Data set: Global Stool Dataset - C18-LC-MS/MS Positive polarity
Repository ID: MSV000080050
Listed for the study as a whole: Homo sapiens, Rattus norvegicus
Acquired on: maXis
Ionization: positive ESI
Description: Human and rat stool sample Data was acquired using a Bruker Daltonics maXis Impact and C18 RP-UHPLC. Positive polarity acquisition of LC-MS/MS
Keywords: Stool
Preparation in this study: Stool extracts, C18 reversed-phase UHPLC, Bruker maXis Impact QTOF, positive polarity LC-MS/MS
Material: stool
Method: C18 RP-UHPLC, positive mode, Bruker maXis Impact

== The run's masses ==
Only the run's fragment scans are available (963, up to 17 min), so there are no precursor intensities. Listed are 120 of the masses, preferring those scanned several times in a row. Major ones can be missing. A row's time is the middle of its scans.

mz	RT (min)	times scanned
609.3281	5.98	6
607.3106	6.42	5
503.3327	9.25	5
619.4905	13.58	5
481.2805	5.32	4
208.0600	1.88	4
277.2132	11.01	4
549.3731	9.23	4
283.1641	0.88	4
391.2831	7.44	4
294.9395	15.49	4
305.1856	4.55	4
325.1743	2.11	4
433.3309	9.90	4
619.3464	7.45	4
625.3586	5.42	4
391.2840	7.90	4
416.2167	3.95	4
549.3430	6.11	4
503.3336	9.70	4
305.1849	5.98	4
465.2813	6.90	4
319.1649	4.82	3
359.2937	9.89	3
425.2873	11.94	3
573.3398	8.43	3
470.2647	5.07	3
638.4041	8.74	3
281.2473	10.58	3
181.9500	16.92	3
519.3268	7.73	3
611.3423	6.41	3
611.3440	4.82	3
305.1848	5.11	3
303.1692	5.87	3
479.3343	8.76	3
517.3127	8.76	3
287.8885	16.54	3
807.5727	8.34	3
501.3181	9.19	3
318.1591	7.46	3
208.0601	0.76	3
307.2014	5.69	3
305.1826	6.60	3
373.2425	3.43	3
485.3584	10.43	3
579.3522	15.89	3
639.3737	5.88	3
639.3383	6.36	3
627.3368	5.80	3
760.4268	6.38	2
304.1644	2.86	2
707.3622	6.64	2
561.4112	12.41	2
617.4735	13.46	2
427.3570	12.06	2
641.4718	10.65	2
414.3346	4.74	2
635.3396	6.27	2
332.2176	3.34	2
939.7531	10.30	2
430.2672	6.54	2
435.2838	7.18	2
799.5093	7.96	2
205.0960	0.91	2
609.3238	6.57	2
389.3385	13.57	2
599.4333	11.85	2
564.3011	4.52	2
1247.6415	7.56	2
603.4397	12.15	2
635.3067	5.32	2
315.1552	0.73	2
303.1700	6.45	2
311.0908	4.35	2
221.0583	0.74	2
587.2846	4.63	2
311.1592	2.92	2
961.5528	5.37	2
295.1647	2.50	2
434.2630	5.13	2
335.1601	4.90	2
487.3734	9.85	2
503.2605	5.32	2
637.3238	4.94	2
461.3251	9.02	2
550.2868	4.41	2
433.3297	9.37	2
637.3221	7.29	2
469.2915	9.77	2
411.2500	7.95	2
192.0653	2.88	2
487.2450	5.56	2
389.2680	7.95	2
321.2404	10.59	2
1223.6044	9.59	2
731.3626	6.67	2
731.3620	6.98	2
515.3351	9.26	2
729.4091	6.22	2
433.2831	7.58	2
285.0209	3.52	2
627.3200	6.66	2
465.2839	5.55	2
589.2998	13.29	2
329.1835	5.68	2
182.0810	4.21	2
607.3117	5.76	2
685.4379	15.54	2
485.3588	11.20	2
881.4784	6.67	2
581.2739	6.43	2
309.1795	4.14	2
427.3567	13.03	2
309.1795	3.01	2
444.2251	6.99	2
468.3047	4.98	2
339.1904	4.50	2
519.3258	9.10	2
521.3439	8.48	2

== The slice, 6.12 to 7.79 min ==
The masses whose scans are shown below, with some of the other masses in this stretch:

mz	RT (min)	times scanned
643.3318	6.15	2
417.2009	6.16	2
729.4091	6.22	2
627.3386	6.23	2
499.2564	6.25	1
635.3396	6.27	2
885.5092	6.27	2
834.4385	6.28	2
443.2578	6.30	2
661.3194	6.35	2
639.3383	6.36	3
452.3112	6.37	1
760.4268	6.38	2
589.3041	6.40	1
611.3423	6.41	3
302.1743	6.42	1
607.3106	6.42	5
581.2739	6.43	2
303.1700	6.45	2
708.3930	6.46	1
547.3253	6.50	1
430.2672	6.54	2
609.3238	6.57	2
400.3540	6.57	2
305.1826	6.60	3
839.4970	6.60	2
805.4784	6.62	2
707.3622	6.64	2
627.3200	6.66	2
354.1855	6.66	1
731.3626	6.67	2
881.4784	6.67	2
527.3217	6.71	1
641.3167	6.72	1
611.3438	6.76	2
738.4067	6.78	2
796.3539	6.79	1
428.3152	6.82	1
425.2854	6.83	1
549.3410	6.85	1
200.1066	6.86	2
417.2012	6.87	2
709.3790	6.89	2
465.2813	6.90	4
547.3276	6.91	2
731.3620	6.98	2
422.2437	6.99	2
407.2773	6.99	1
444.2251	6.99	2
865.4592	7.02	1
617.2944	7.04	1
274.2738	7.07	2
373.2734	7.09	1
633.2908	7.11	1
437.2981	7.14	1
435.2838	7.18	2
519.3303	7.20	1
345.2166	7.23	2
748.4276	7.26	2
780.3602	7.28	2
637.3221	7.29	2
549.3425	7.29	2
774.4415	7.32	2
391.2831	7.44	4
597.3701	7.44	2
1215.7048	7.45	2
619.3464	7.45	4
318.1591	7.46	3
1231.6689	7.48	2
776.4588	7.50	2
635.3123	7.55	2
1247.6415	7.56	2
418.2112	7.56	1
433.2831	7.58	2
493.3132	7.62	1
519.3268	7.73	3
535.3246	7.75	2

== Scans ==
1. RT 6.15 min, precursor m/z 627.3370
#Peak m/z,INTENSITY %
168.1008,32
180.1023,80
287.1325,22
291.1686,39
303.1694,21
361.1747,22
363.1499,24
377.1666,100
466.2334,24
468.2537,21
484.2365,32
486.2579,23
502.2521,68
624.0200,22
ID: Tentative composition C33H47N4O8+. The call may need more than this one scan.
Peak assignments: 502.2521 = C26H36N3O7+; 486.2579 = C26H36N3O6+; 377.1666 = C14H25N4O8+; 363.1499 = C13H23N4O8+; 361.1747 = C19H25N2O5+; 303.1694 = C17H23N2O3+; 291.1686 = C16H23N2O3+; 168.1008 = C9H14NO2+

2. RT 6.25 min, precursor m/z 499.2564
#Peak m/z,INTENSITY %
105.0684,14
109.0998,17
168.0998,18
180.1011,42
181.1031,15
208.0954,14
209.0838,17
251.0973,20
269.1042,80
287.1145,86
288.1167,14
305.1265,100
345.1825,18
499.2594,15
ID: Formula: undetermined. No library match.

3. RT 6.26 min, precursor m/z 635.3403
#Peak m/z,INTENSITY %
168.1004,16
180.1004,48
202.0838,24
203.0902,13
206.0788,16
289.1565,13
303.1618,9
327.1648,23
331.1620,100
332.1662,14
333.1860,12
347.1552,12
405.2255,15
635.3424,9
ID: Tentative composition C33H48N4NaO7+. This scan alone may not settle the call.
Peak assignments: 635.3424 = C33H48N4NaO7+ (precursor); 331.1620 = C16H24N2NaO4+; 327.1648 = C14H23N4O5+; 303.1618 = C10H24N4NaO5+; 289.1565 = C19H19N3+•; 202.0838 = C10H13NNaO2+; 168.1004 = C9H14NO2+

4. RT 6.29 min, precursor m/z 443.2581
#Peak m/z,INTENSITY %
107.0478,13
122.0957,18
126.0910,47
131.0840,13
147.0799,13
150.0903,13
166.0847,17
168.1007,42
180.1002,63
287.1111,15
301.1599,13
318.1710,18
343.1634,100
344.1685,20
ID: Low-mass fragments fit 126.0910 C7H12NO+, 122.0957 C8H12N+. Formula: undetermined. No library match.

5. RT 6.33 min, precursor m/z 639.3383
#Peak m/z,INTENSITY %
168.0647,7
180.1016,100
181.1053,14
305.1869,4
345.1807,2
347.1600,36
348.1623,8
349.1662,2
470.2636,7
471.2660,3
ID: C34H47N4O8+; most likely C34H46N4O8 as [M+H]+. No structure assigned. Class: Tetrapyrroles and derivatives.
Peak assignments: 470.2636 = C26H36N3O5+; 347.1600 = C18H23N2O5+; 168.0647 = C8H10NO3+

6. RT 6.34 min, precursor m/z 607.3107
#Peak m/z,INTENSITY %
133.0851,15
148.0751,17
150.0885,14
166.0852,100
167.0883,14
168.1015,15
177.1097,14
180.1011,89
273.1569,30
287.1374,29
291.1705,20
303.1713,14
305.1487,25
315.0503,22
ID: C33H43N4O7+; most likely C33H42N4O7 as [M+H]+. No structure assigned. Class: Tetrapyrroles and derivatives.
Peak assignments: 305.1487 = C16H21N2O4+; 303.1713 = C20H21N3+•; 287.1374 = C16H19N2O3+; 168.1015 = C9H14NO2+; 166.0852 = C9H12NO2+; 148.0751 = C9H10NO+

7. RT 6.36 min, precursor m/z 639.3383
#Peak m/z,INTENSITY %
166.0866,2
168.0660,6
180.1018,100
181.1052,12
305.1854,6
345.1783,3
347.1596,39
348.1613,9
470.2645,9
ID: C34H47N4O8+; most likely C34H46N4O8 as [M+H]+. No structure assigned. Class: Tetrapyrroles and derivatives.
Peak assignments: 347.1596 = C18H23N2O5+; 305.1854 = C17H25N2O3+

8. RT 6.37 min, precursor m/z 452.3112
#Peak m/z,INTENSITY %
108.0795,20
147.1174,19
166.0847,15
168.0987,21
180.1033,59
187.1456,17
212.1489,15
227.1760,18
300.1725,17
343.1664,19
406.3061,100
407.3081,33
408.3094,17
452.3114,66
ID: Tentative composition C24H42N3O5+. This scan alone may not settle the call.

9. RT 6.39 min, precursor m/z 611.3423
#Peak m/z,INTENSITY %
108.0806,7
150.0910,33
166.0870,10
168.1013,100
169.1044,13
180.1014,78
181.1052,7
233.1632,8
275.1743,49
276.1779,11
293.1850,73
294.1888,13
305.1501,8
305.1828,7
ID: Tentative composition C33H47N4O7+. Class: Tetrapyrroles and derivatives.
Peak assignments: 293.1850 = C16H25N2O3+; 275.1743 = C16H23N2O2+; 233.1632 = C14H21N2O+; 168.1013 = C9H14NO2+; 150.0910 = C9H12NO+; 108.0806 = C7H10N+

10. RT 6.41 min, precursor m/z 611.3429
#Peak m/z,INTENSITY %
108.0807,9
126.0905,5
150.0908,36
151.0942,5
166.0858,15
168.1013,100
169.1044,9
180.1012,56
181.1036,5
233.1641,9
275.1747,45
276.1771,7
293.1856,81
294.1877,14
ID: Tentative composition C33H47N4O7+.
Peak assignments: 293.1856 = C16H25N2O3+; 275.1747 = C16H23N2O2+; 233.1641 = C14H21N2O+; 168.1013 = C9H14NO2+; 166.0858 = C9H12NO2+; 150.0908 = C9H12NO+; 126.0905 = C7H12NO+; 108.0807 = C7H10N+

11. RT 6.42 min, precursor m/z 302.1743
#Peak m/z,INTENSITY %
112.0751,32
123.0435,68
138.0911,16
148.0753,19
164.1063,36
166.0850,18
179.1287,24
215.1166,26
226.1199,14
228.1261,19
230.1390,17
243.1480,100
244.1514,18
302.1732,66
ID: The ion is C18H24NO3+. This scan alone may not settle the call.

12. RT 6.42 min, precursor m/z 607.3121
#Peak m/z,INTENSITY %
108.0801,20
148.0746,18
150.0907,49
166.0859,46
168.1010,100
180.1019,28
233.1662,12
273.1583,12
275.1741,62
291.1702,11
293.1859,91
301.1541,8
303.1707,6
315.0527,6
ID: C33H43N4O7+; most likely C33H42N4O7 as [M+H]+. No structure assigned.
Peak assignments: 301.1541 = C17H21N2O3+; 293.1859 = C16H25N2O3+; 291.1702 = C16H23N2O3+; 275.1741 = C16H23N2O2+; 273.1583 = C16H21N2O2+; 168.1010 = C9H14NO2+; 166.0859 = C9H12NO2+; 150.0907 = C9H12NO+; 148.0746 = C9H10NO+; 108.0801 = C7H10N+

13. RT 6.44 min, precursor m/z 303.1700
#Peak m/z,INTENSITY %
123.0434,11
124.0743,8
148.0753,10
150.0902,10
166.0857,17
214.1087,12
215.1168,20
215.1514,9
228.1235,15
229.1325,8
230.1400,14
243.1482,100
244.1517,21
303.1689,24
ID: Tentatively CCC1=C(C)C(=O)NC1=Cc1[nH]c(C)c(CCC(=O)O)c1C or a related isomer (C17H22N2O3, [M+H]+). Class: Tetrapyrroles and derivatives.
Peak assignments: 303.1689 = C17H23N2O3+ (precursor); 243.1482 = C15H19N2O+ (loss of C2H4O2); 230.1400 = C14H18N2O+•; 229.1325 = C14H17N2O+ (loss of C3H6O2); 215.1168 = C13H15N2O+ (loss of C4H8O2); 214.1087 = C13H14N2O+•; 166.0857 = C9H12NO2+; 150.0902 = C9H12NO+; 148.0753 = C9H10NO+; 124.0743 = C7H10NO+; 123.0434 = C7H7O2+
Chance of each structure for C17H22N2O3 [M+H]+: CCC1=C(C)C(=O)NC1=Cc1[nH]c(C)c(CCC(=O)O)c1C, p=0.20; CCC1=C(CC)C(=Cc2[nH]cc(CCC(=O)O)c2C)NC1=O, p=0.04; CCC1=C(C)C(=O)NC1=Cc1cc(C)c(CCCC(=O)O)[nH]1, p=0.03; other, p=0.73

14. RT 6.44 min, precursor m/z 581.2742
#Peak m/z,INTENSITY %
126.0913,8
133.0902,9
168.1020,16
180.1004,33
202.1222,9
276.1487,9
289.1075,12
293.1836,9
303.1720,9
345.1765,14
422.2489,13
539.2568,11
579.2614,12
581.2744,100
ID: Low-mass fragments fit 126.0913 C7H12NO+. Formula: undetermined. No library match.

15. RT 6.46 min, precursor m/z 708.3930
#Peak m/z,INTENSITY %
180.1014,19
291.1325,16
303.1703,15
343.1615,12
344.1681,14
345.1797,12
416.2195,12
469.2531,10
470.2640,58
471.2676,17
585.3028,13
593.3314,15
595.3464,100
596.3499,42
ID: Formula: undetermined. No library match.

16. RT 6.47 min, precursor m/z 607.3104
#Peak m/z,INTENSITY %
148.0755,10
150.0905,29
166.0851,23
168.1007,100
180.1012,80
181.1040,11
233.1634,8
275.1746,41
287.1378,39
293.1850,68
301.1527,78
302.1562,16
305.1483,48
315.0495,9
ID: C33H43N4O7+; most likely C33H42N4O7 as [M+H]+. No structure assigned.
Peak assignments: 305.1483 = C16H21N2O4+; 301.1527 = C17H21N2O3+; 293.1850 = C16H25N2O3+; 287.1378 = C16H19N2O3+; 275.1746 = C16H23N2O2+; 233.1634 = C14H21N2O+; 168.1007 = C9H14NO2+; 166.0851 = C9H12NO2+; 150.0905 = C9H12NO+; 148.0755 = C9H10NO+

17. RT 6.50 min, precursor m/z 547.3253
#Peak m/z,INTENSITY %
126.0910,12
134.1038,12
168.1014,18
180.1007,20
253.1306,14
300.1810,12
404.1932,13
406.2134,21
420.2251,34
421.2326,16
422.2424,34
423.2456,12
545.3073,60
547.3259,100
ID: Low-mass fragments fit 168.1014 C9H14NO2+, 126.0910 C7H12NO+. Formula: undetermined. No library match.

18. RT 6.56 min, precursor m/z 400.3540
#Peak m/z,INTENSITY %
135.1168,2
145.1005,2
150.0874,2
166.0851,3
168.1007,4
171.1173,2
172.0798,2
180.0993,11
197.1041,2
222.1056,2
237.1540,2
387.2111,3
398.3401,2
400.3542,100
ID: Low-mass fragments fit 145.1005 C11H13+, 135.1168 C10H15+. Formula: undetermined. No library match.

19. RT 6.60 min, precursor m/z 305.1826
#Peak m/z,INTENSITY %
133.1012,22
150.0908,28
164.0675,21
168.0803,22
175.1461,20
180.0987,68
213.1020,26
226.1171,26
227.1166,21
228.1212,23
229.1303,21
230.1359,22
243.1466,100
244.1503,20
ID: Low-mass fragments fit 150.0908 C9H12NO+, 133.1012 C10H13+. Formula: undetermined. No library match.

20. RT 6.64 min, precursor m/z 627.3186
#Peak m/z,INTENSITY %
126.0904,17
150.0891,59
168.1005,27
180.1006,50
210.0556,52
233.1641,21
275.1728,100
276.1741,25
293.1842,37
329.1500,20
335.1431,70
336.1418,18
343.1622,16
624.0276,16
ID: C33H47N4O6S+; most likely C33H46N4O6S as [M+H]+. No structure assigned. This scan alone may not settle the call.
Peak assignments: 343.1622 = C11H27N4O6S+; 335.1431 = C20H21N3S+•; 329.1500 = C21H19N3O+•; 293.1842 = C16H25N2O3+; 233.1641 = C14H21N2O+; 168.1005 = C9H14NO2+; 150.0891 = C7H10N4+•; 126.0904 = C7H12NO+

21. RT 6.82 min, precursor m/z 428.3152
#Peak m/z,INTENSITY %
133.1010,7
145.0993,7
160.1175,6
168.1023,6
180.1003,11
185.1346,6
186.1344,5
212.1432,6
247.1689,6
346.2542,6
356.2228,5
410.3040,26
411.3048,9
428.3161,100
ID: Tentative composition C27H42NO3+.

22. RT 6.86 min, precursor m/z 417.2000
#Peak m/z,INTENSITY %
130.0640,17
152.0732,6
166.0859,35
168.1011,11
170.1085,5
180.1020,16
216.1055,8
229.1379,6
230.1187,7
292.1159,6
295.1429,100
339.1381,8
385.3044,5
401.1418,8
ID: Low-mass fragments fit 166.0859 C9H12NO2+. Formula: undetermined. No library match.

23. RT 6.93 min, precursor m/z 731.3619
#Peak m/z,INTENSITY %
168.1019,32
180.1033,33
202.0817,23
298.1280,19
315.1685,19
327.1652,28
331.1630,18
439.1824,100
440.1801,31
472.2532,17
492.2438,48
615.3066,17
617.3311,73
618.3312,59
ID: Low-mass fragments fit 168.1019 C9H14NO2+. Formula: undetermined. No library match.

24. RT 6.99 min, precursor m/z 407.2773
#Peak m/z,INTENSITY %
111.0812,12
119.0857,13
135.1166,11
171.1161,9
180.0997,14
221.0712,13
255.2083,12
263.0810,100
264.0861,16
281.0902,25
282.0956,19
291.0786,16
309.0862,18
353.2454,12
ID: Tentative composition C24H39O5+. This scan alone may not settle the call. Some main peaks are unassigned, so the spectrum may be mixed.

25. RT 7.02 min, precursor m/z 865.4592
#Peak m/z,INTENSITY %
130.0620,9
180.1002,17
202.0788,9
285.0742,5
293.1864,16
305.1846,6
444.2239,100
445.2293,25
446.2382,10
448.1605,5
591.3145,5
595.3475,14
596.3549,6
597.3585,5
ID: Tentative composition C50H62N6NaO6+. This ion alone may not settle the call.
Peak assignments: 596.3549 = C34H47N5NaO3+; 305.1846 = C17H25N2O3+; 293.1864 = C19H26NaO+; 202.0788 = C5H13N3NaO4+; 130.0620 = C7H9NNa+

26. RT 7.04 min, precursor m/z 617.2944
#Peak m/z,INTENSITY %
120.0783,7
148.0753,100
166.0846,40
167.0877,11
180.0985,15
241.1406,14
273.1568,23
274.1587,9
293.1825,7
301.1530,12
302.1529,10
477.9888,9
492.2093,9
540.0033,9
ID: Tentative composition C34H41N4O7+. This scan alone may not settle the call.
Peak assignments: 302.1529 = C21H20NO+; 301.1530 = C17H21N2O3+; 241.1406 = C11H19N3O3+•; 148.0753 = C9H10NO+

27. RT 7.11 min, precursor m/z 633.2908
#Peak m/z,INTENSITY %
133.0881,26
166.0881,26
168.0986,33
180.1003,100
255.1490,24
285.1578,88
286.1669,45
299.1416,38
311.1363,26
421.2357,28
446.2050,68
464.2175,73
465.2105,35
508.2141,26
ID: Tentative composition C34H41N4O8+. Class: Tetrapyrroles and derivatives. This scan alone may not settle the call.
Peak assignments: 465.2105 = C25H29N4O5+; 446.2050 = C26H28N3O4+; 311.1363 = C15H21NO6+•; 299.1416 = C22H19O+; 286.1669 = C17H22N2O2+•; 285.1578 = C17H21N2O2+; 255.1490 = C16H19N2O+

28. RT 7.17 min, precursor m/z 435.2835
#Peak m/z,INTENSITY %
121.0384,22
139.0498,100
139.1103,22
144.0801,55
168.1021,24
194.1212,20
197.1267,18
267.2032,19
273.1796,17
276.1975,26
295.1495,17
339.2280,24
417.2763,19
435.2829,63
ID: Tentative composition C24H39N2O5+.
Peak assignments: 435.2829 = C24H39N2O5+ (precursor); 273.1796 = C13H25N2O4+; 197.1267 = C10H17N2O2+; 168.1021 = C9H14NO2+; 144.0801 = C10H10N+; 139.1103 = C9H15O+; 139.0498 = C6H7N2O2+; 121.0384 = C6H5N2O+

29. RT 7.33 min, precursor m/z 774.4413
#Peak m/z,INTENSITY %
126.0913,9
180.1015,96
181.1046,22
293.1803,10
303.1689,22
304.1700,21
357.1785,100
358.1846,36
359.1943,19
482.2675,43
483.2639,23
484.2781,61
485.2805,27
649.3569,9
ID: Tentative composition C43H60N5O8+.
Peak assignments: 649.3569 = C36H49N4O7+; 484.2781 = C27H38N3O5+; 483.2639 = C31H35N2O3+; 482.2675 = C32H36NO3+; 359.1943 = C20H27N2O4+; 303.1689 = C17H23N2O3+; 293.1803 = C11H25N4O5+; 126.0913 = C7H12NO+

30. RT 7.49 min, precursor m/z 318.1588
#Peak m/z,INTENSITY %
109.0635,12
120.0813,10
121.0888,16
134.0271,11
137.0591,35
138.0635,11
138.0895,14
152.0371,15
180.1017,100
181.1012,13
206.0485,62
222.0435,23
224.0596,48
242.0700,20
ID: Formula: undetermined. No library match.

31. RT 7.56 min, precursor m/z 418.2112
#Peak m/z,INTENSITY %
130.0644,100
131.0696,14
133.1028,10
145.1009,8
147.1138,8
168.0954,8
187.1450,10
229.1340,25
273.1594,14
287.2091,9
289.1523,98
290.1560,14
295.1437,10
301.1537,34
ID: C25H28N3O3+; most likely C25H27N3O3 as [M+H]+. No structure assigned.

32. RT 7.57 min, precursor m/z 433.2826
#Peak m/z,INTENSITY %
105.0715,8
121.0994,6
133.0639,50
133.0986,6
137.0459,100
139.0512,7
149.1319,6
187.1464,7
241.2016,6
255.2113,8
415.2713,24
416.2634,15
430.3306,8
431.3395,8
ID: Losses from the precursor: H2O to 415.2713. Low-mass fragments fit 149.1319 C11H17+. Formula: undetermined. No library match.

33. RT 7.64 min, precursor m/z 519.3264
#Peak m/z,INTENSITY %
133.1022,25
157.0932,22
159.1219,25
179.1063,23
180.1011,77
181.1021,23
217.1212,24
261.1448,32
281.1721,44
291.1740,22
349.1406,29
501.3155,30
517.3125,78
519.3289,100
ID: Losses from the precursor: H2O to 501.3155. Formula: undetermined. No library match.

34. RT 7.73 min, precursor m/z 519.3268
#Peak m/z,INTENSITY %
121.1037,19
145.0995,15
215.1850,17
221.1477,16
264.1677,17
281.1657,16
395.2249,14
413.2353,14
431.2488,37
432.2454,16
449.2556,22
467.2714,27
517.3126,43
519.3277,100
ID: Formula: undetermined. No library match.

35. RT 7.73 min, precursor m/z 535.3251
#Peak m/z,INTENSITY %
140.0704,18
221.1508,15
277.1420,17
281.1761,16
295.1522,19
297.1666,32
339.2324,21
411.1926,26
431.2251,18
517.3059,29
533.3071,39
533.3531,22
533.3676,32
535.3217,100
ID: Low-mass fragments fit 140.0704 C7H10NO2+. Formula: undetermined. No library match.

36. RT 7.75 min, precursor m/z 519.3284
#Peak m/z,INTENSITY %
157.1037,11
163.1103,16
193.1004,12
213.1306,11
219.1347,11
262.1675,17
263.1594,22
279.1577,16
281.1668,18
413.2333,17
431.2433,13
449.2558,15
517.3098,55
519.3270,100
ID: Tentative composition C28H48NaO7+.

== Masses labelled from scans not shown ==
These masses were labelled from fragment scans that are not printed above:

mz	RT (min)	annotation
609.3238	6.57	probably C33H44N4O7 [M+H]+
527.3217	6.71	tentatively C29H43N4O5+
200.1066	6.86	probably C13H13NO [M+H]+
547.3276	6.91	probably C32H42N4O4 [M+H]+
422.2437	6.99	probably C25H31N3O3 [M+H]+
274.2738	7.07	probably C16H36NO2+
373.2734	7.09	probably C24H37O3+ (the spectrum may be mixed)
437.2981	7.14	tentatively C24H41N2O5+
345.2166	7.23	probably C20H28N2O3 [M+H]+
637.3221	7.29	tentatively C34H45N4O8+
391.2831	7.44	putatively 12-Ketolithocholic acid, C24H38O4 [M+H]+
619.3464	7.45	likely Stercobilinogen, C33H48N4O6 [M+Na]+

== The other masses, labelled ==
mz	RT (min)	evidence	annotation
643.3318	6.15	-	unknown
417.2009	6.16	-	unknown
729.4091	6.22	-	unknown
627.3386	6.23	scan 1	tentatively C33H47N4O8+
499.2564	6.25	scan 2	unknown
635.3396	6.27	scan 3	tentatively C33H48N4NaO7+
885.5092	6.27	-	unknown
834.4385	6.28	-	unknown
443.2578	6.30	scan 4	unknown
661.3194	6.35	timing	probably [M+Na]+ of the molecule that gives 639.3383 (C34H46N4O8)
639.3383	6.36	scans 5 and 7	probably C34H46N4O8 [M+H]+
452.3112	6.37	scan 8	tentatively C24H42N3O5+
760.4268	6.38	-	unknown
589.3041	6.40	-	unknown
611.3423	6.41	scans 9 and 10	tentatively C33H47N4O7+
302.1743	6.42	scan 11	probably C18H24NO3+
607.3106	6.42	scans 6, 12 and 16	probably C33H42N4O7 [M+H]+
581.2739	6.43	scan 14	unknown
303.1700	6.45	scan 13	tentatively CCC1=C(C)C(=O)NC1=Cc1[nH]c(C)c(CCC(=O)O)c1C or an isomer, C17H22N2O3 [M+H]+
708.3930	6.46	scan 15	unknown
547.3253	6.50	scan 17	unknown
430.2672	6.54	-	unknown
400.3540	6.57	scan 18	unknown
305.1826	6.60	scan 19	unknown
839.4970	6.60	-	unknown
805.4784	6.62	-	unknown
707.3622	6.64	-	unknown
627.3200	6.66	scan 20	probably C33H46N4O6S [M+H]+
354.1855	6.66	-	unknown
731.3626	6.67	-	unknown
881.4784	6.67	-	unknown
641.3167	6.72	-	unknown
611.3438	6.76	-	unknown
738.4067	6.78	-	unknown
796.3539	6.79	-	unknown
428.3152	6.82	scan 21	tentatively C27H42NO3+
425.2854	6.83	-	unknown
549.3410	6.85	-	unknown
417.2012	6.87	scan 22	unknown
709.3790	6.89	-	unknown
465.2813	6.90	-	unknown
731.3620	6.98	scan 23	unknown
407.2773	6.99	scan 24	tentatively C24H39O5+ (the spectrum may be mixed)
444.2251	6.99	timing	probably [M+Na]+ of the molecule that gives 422.2437 (C25H31N3O3)
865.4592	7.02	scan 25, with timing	probably [2M+Na]+ of the molecule that gives 422.2437 (C25H31N3O3)
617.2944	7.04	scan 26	tentatively C34H41N4O7+
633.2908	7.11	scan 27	tentatively C34H41N4O8+
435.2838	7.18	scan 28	tentatively C24H39N2O5+
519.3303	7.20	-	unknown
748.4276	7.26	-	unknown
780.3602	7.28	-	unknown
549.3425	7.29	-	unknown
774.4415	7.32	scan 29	tentatively C43H60N5O8+
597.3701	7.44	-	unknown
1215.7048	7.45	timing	probably [2M+Na]+ of the molecule that gives 619.3464 (likely Stercobilinogen)
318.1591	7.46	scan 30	unknown
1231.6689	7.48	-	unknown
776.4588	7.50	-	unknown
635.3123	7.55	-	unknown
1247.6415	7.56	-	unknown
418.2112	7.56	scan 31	probably C25H27N3O3 [M+H]+
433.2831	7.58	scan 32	unknown
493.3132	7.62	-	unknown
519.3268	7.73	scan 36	tentatively C28H48NaO7+
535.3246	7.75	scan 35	unknown

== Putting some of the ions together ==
- At 6.36 min, 2 masses probably come from one molecule, C34H46N4O8: 639.3383 [M+H]+ and 661.3194 [M+Na]+.
- At 6.99 min, 3 masses probably come from one molecule, C25H31N3O3: 422.2437 [M+H]+, 444.2251 [M+Na]+ and 865.4592 [2M+Na]+.
- At 7.45 min, 2 masses probably come from one molecule, likely Stercobilinogen (C33H48N4O6): 619.3464 [M+Na]+ and 1215.7048 [2M+Na]+.